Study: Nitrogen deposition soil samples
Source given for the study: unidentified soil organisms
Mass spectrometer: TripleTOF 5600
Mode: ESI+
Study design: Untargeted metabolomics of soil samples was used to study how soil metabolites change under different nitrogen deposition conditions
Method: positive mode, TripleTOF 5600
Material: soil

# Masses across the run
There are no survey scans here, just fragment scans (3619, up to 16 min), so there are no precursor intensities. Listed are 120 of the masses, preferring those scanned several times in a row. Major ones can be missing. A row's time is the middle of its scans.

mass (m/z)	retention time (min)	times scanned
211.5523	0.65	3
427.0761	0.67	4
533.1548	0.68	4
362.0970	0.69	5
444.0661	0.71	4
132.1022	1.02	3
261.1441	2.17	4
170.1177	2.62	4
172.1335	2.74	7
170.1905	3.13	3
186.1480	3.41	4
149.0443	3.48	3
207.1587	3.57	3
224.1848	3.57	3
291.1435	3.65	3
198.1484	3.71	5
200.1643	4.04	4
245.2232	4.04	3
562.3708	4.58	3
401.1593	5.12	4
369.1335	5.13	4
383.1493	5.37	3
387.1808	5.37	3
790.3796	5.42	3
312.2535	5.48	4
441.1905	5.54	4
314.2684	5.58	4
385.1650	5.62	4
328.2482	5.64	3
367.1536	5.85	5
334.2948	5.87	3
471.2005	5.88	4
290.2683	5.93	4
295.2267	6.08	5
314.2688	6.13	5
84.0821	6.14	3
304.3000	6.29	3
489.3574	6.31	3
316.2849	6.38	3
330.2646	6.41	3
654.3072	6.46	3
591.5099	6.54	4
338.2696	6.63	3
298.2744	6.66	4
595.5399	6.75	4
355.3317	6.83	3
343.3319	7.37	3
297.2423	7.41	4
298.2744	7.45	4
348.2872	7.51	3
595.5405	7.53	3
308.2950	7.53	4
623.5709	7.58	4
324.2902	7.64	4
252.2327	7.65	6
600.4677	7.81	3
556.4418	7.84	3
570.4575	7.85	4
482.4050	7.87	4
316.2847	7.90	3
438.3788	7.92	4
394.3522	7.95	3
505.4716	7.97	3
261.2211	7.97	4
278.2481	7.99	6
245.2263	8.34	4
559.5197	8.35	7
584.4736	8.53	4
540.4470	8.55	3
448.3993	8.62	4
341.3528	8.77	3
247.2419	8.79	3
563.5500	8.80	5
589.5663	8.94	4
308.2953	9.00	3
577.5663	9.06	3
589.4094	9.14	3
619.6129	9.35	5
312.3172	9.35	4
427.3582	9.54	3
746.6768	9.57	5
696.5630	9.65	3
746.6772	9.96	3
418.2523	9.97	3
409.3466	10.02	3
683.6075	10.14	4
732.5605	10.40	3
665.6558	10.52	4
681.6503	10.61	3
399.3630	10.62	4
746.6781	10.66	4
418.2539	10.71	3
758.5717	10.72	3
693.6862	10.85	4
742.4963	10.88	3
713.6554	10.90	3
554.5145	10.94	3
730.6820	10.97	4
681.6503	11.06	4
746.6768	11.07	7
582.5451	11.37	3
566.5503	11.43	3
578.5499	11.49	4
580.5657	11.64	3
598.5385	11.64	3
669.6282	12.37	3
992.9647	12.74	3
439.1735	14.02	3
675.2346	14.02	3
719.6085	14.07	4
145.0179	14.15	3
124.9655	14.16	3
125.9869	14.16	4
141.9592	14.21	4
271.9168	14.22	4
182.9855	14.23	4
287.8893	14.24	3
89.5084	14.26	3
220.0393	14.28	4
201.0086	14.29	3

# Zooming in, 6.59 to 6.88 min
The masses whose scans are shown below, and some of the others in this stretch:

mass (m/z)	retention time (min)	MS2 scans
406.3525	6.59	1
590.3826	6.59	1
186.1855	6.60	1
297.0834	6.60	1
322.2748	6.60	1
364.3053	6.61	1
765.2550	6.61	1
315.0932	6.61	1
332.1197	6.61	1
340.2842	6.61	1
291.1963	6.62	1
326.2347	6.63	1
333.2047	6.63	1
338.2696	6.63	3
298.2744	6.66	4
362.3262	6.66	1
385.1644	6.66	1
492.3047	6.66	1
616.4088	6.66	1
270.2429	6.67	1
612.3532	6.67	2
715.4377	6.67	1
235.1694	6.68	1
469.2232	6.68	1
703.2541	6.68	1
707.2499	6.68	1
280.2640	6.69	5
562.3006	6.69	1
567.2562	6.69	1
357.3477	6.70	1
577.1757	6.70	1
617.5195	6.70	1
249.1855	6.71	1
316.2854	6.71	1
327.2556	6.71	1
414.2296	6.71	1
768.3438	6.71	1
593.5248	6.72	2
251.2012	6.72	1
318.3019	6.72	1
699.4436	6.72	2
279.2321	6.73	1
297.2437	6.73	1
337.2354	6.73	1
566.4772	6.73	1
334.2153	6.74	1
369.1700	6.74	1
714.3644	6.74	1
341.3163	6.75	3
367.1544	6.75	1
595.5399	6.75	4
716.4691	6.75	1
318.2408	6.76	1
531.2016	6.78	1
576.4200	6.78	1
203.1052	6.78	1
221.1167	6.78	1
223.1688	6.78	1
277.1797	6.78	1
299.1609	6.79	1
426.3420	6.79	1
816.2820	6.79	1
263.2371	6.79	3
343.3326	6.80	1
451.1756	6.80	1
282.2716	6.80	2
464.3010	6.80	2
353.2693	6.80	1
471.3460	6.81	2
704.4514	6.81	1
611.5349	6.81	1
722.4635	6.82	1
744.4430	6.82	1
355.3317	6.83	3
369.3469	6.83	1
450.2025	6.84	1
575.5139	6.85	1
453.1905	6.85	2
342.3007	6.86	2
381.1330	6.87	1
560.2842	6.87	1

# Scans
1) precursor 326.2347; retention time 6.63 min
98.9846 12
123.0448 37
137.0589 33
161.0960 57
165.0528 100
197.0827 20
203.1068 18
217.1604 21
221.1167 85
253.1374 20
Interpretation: Small ions: 123.0448 C7H7O2+. No confident formula. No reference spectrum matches.

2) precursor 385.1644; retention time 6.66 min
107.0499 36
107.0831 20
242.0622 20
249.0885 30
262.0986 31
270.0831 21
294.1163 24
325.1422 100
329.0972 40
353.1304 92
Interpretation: Neutral losses: C2H4O2 to 325.1422. Small ions: 107.0499 C7H7O+. No confident formula. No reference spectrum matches.

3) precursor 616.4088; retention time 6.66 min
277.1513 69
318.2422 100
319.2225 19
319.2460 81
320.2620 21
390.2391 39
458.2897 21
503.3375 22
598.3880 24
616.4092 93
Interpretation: Peaks explained: 390.2391 C21H32N3O4+, 318.2422 C20H32NO2+, 277.1513 C10H21N4O5+. Tentative composition C33H54N5O6+.

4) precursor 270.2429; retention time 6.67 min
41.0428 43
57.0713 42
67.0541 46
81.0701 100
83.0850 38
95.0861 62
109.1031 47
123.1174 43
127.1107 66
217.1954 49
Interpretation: Assigned ions: 217.1954 C16H25+, 95.0861 C7H11+, 81.0701 C6H9+, 67.0541 C5H7+. The ion is C16H32NO2+.

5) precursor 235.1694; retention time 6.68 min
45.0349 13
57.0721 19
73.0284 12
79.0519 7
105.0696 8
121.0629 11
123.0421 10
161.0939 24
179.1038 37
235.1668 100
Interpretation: Small ions: 105.0696 C8H9+, 73.0284 C3H5O2+. No confident formula. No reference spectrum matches.

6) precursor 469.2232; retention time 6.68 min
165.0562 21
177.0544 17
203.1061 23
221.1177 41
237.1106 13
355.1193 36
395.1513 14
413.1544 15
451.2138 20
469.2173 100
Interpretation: Neutral losses: H2O to 451.2138. No confident formula. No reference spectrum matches.

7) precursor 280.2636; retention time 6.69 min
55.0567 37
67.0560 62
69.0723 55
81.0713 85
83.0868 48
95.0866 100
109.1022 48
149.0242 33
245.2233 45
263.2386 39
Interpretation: Neutral losses: NH3 to 263.2386. Fragments: 263.2386 C18H31O+, 109.1022 C8H13+, 95.0866 C7H11+. The ion is C18H34NO+.

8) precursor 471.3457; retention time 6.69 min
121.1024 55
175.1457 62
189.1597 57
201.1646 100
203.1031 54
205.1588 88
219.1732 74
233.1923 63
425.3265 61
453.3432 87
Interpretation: Small ions: 121.1024 C9H13+. No confident formula. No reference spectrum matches.

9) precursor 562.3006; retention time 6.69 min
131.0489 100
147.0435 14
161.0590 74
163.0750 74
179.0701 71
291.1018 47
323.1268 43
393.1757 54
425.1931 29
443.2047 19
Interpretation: Assigned ions: 443.2047 C25H31O7+, 291.1018 C19H15O3+, 179.0701 C10H11O3+, 163.0750 C10H11O2+, 161.0590 C10H9O2+, 131.0489 C9H7O+. [M+NH4]+ of C30H40O9; a weak lead is COc1cc(C(O)C(COC(=O)CC(C)C)Oc2ccc(C=CCOC(=O)CC(C)C)cc2OC)ccc1O or something close to it.
Possible structures for C30H40O9 [M+NH4]+ (probability):
- COc1cc(C(O)C(COC(=O)CC(C)C)Oc2ccc(C=CCOC(=O)CC(C)C)cc2OC)ccc1O: 41%
- not listed: 59%

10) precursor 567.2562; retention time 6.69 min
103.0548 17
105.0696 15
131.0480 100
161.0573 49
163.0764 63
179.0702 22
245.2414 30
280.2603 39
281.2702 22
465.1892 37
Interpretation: Appears at about the same time as scan 9, and together they fit one molecule, C30H40O9, as [M+NH4]+ there and [M+Na]+ here. From this scan alone: Small ions: 105.0696 C8H9+, 103.0548 C8H7+. No confident formula. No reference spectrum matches.

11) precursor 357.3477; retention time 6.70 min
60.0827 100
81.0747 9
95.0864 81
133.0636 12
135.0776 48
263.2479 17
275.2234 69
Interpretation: Tentative composition C21H45N2O2+. A better scan would help confirm this.

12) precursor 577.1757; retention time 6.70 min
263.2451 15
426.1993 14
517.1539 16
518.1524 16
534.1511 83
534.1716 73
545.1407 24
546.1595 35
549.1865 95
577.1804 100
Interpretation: Neutral losses: HNCO to 534.1716, C2H4O2 to 517.1539. No confident formula. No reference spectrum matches.

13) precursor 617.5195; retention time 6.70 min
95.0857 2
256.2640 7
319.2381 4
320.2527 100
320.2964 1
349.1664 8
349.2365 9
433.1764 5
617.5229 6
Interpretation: Assigned ions: 349.2365 C19H34NaO4+, 256.2640 C16H34NO+. Tentative composition C36H70N2NaO4+.

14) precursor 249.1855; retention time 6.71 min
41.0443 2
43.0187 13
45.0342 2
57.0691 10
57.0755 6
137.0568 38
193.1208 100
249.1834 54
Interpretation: The ion is C16H25O2+. A better scan would help confirm this.

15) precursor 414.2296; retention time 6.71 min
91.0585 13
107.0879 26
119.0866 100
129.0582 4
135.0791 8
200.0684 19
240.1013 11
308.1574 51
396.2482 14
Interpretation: Tentative composition C24H32NO5+. A better scan would help confirm this.

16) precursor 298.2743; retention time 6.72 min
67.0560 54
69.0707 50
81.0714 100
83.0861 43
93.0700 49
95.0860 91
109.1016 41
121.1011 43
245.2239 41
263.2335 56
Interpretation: Likely formula C18H35NO2 ([M+H]+, ion C18H36NO2+).

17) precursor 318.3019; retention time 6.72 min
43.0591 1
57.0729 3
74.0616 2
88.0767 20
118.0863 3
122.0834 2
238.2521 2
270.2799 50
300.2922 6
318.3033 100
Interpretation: Neutral losses: H2O to 300.2922. Ranked ion formulas (unconfirmed): C18H40NO3+ 0.73. The first would be C18H39NO3 as [M+H]+. If C18H40NO3+: assigned ions: 300.2922 C18H38NO2+, 270.2799 C17H36NO+, 238.2521 C16H32N+, 118.0863 C5H12NO2+, 88.0767 C4H10NO+. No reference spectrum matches. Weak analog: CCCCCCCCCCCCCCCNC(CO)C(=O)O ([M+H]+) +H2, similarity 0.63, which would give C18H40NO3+.

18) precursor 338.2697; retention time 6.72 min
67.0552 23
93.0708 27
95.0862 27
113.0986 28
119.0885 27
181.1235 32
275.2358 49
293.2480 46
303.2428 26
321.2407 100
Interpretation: Neutral losses: CH3NO to 293.2480. Fragments: 293.2480 C19H33O2+, 275.2358 C19H31O+, 181.1235 C11H17O2+, 95.0862 C7H11+. The ion is C20H36NO3+.

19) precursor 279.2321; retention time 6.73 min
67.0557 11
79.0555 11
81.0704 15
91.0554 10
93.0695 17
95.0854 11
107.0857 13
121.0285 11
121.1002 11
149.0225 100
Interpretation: Assigned product ions: 107.0857 C8H11+, 95.0854 C7H11+, 93.0695 C7H9+, 91.0554 C7H7+, 81.0704 C6H9+. The ion is C18H31O2+. Some main peaks are unassigned, so the spectrum may be mixed.

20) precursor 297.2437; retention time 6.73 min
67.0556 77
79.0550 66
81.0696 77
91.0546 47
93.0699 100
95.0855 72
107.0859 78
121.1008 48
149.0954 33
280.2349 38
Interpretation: Peaks explained: 107.0859 C8H11+, 93.0699 C7H9+. Tentatively the lipid FA 18:2;O (C18H32O3, [M+H]+).

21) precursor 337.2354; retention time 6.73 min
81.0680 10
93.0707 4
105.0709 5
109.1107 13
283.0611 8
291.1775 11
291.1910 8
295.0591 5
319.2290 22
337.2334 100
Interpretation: Tentative composition C18H34NaO4+. A better scan would help confirm this.

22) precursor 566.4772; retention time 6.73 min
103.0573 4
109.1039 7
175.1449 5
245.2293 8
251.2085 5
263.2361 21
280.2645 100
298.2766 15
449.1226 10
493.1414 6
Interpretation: Assigned ions: 280.2645 C18H34NO+, 263.2361 C18H31O+. Tentative composition C34H64NO5+.

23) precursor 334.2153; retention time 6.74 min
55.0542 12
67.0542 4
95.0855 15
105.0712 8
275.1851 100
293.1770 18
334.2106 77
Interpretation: Small ions: 95.0855 C7H11+, 55.0542 C4H7+. No confident formula. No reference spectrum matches.

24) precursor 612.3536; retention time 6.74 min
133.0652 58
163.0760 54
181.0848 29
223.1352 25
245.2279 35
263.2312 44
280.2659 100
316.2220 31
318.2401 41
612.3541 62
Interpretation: No confident formula. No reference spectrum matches.

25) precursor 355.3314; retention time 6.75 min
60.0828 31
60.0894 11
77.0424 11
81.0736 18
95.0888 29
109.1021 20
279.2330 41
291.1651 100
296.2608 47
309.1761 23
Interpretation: Tentative composition C21H43N2O2+. A better scan would help confirm this. Some main peaks are unassigned, so the spectrum may be mixed.

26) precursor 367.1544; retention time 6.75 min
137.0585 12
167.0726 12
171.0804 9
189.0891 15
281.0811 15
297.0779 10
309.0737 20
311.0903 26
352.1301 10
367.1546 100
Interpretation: Likely formula C22H22O5 ([M+H]+, ion C22H23O5+).

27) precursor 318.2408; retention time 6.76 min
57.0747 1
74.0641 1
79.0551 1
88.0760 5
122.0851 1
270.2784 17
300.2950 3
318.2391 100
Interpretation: The ion is C18H33NNaO2+. This ion alone may not settle the call.

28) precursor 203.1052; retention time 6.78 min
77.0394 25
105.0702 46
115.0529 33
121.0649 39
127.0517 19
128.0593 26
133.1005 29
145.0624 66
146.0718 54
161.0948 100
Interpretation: Neutral losses: C2H2O to 161.0948. Tentative composition C13H15O2+. This ion alone may not settle the call.

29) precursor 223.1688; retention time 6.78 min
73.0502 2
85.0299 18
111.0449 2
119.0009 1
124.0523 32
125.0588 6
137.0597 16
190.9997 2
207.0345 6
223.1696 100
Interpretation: Tentative composition C14H23O2+. This spectrum alone may not be enough to confirm it.

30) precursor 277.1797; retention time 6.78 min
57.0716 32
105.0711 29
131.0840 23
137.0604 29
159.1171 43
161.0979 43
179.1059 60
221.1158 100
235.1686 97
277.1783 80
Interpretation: Neutral losses: C2H2O to 235.1686. Peaks explained: 235.1686 C15H23O2+, 179.1059 C11H15O2+, 159.1171 C12H15+, 137.0604 C8H9O2+, 105.0711 C8H9+. Likely formula C17H24O3 ([M+H]+, ion C17H25O3+).

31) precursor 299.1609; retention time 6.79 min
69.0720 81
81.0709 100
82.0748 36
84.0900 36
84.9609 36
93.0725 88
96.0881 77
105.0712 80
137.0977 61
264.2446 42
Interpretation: Appears at about the same time as scan 30, and together they fit one molecule, C17H24O3, as [M+H]+ there and [M+Na]+ here. The ion is then C17H24NaO3+.

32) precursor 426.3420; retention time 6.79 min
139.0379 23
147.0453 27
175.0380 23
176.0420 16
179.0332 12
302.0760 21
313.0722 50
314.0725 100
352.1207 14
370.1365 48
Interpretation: Tentative composition C21H48NO7+. A better scan would help confirm this. Some main peaks are unassigned, so the spectrum may be mixed.

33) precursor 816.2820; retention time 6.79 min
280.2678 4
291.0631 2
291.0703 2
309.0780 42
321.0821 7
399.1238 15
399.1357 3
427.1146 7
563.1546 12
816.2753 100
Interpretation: Fragments: 399.1238 C25H19O5+, 321.0821 C12H17O10+, 309.0780 C18H13O5+, 291.0703 C11H15O9+. Tentative composition C50H42NO10+.

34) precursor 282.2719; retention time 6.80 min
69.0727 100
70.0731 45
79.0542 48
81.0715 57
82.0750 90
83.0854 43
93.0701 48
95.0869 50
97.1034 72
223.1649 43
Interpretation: Small ions: 79.0542 C6H7+. No confident formula. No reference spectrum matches.

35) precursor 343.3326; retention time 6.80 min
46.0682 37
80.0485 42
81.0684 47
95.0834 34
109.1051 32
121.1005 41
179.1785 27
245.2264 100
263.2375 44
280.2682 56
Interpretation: No confident formula. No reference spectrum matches.

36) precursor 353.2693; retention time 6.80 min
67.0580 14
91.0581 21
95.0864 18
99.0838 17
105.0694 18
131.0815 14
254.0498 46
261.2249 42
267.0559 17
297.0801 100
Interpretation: Fragments: 105.0694 C8H9+, 95.0864 C7H11+. Likely formula C21H36O4 ([M+H]+, ion C21H37O4+). Some main peaks are unassigned, so the spectrum may be mixed.

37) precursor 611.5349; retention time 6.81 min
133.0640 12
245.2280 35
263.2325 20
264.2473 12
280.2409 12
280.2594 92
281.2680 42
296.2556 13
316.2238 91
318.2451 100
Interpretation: No confident formula. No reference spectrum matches.

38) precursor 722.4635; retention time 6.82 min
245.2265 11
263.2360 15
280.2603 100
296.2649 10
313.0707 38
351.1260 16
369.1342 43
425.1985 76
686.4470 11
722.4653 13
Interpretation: Ranked ion formulas (unconfirmed): C38H69NNaO8S+ 0.12. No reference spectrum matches.

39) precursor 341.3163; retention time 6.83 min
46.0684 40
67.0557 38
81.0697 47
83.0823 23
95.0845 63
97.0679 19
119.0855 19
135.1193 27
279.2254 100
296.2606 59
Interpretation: Tentative composition C20H41N2O2+. A better scan would help confirm this.

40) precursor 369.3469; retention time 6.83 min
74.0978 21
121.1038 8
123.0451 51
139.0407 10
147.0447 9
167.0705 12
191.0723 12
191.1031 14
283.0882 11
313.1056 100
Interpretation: Small ions: 123.0451 C7H7O2+. No confident formula. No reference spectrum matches.

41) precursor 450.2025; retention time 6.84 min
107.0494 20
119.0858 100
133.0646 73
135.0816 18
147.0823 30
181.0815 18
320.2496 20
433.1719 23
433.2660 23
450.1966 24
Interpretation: Small ions: 135.0816 C9H11O+, 119.0858 C9H11+. No confident formula. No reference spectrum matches.

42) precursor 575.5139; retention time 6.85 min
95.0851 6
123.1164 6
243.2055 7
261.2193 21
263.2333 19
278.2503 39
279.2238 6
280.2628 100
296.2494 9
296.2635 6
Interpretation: Small ions: 123.1164 C9H15+, 95.0851 C7H11+. No confident formula. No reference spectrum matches.

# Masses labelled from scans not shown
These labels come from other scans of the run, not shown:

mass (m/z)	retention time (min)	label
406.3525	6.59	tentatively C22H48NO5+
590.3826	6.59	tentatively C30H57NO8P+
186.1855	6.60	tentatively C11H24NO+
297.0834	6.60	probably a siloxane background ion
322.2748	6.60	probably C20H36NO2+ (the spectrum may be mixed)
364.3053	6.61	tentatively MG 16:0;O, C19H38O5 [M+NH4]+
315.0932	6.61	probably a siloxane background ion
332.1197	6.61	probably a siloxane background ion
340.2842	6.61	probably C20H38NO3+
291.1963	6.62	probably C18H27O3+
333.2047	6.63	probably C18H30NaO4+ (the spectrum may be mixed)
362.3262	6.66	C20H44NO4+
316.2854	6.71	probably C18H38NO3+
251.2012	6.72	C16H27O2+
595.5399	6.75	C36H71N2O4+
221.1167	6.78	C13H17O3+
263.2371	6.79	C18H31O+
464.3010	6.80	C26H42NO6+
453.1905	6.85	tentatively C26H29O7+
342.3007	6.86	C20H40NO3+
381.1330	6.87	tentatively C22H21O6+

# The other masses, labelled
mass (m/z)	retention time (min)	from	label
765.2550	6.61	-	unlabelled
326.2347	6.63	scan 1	unlabelled
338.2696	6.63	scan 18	C20H36NO3+
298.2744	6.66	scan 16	probably C18H35NO2 [M+H]+
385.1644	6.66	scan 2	unlabelled
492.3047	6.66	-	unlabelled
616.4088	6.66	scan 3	tentatively C33H54N5O6+
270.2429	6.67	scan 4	C16H32NO2+
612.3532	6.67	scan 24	unlabelled
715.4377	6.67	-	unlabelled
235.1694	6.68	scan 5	unlabelled
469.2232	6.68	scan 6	unlabelled
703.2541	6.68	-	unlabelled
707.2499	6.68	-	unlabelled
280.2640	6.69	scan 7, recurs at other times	probably C18H34NO+ (perhaps background, or a peak's tail)
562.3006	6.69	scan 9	tentatively COc1cc(C(O)C(COC(=O)CC(C)C)Oc2ccc(C=CCOC(=O)CC(C)C)cc2OC)ccc1O or an isomer, C30H40O9 [M+NH4]+
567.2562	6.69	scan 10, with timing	probably [M+Na]+ of the molecule that gives 562.3006 (C30H40O9)
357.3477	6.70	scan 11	tentatively C21H45N2O2+
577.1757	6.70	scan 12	unlabelled
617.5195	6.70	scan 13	tentatively C36H70N2NaO4+
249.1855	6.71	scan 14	probably C16H25O2+
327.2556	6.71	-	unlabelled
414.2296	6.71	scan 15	tentatively C24H32NO5+
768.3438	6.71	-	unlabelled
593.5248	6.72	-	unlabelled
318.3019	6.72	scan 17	unlabelled
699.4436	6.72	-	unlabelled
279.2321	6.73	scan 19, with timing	probably [M+H-H2O]+ of the molecule that gives 297.2437 (tentatively FA 18:2;O)
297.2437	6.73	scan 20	tentatively FA 18:2;O, C18H32O3 [M+H]+
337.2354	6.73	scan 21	tentatively C18H34NaO4+
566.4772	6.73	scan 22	tentatively C34H64NO5+
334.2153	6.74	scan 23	unlabelled
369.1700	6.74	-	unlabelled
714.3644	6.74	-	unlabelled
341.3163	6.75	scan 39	tentatively C20H41N2O2+
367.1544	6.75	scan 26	probably C22H22O5 [M+H]+
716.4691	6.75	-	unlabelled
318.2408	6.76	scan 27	probably C18H33NNaO2+
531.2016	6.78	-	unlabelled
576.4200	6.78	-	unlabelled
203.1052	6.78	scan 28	tentatively C13H15O2+
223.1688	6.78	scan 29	tentatively C14H23O2+
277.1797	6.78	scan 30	probably C17H24O3 [M+H]+
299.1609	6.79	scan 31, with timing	probably [M+Na]+ of the molecule that gives 277.1797 (C17H24O3)
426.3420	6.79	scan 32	tentatively C21H48NO7+ (the spectrum may be mixed)
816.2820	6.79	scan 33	tentatively C50H42NO10+
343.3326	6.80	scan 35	unlabelled
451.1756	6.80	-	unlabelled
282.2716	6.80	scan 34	unlabelled
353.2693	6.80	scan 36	probably C21H36O4 [M+H]+ (the spectrum may be mixed)
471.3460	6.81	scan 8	unlabelled
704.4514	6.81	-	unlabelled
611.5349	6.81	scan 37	unlabelled
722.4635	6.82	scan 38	unlabelled
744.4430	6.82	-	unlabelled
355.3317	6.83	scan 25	tentatively C21H43N2O2+ (the spectrum may be mixed)
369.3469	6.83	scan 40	unlabelled
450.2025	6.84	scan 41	unlabelled
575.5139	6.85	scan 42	unlabelled
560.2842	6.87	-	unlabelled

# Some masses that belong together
- At 6.69 min, 2 masses probably come from one molecule, tentatively COc1cc(C(O)C(COC(=O)CC(C)C)Oc2ccc(C=CCOC(=O)CC(C)C)cc2OC)ccc1O or an isomer (C30H40O9): 562.3006 [M+NH4]+ and 567.2562 [M+Na]+.
- At 6.73 min, 2 masses probably come from one molecule, tentatively FA 18:2;O (C18H32O3): 297.2437 [M+H]+ and 279.2321 [M+H-H2O]+.
- At 6.78 min, 2 masses probably come from one molecule, C17H24O3: 277.1797 [M+H]+ and 299.1609 [M+Na]+.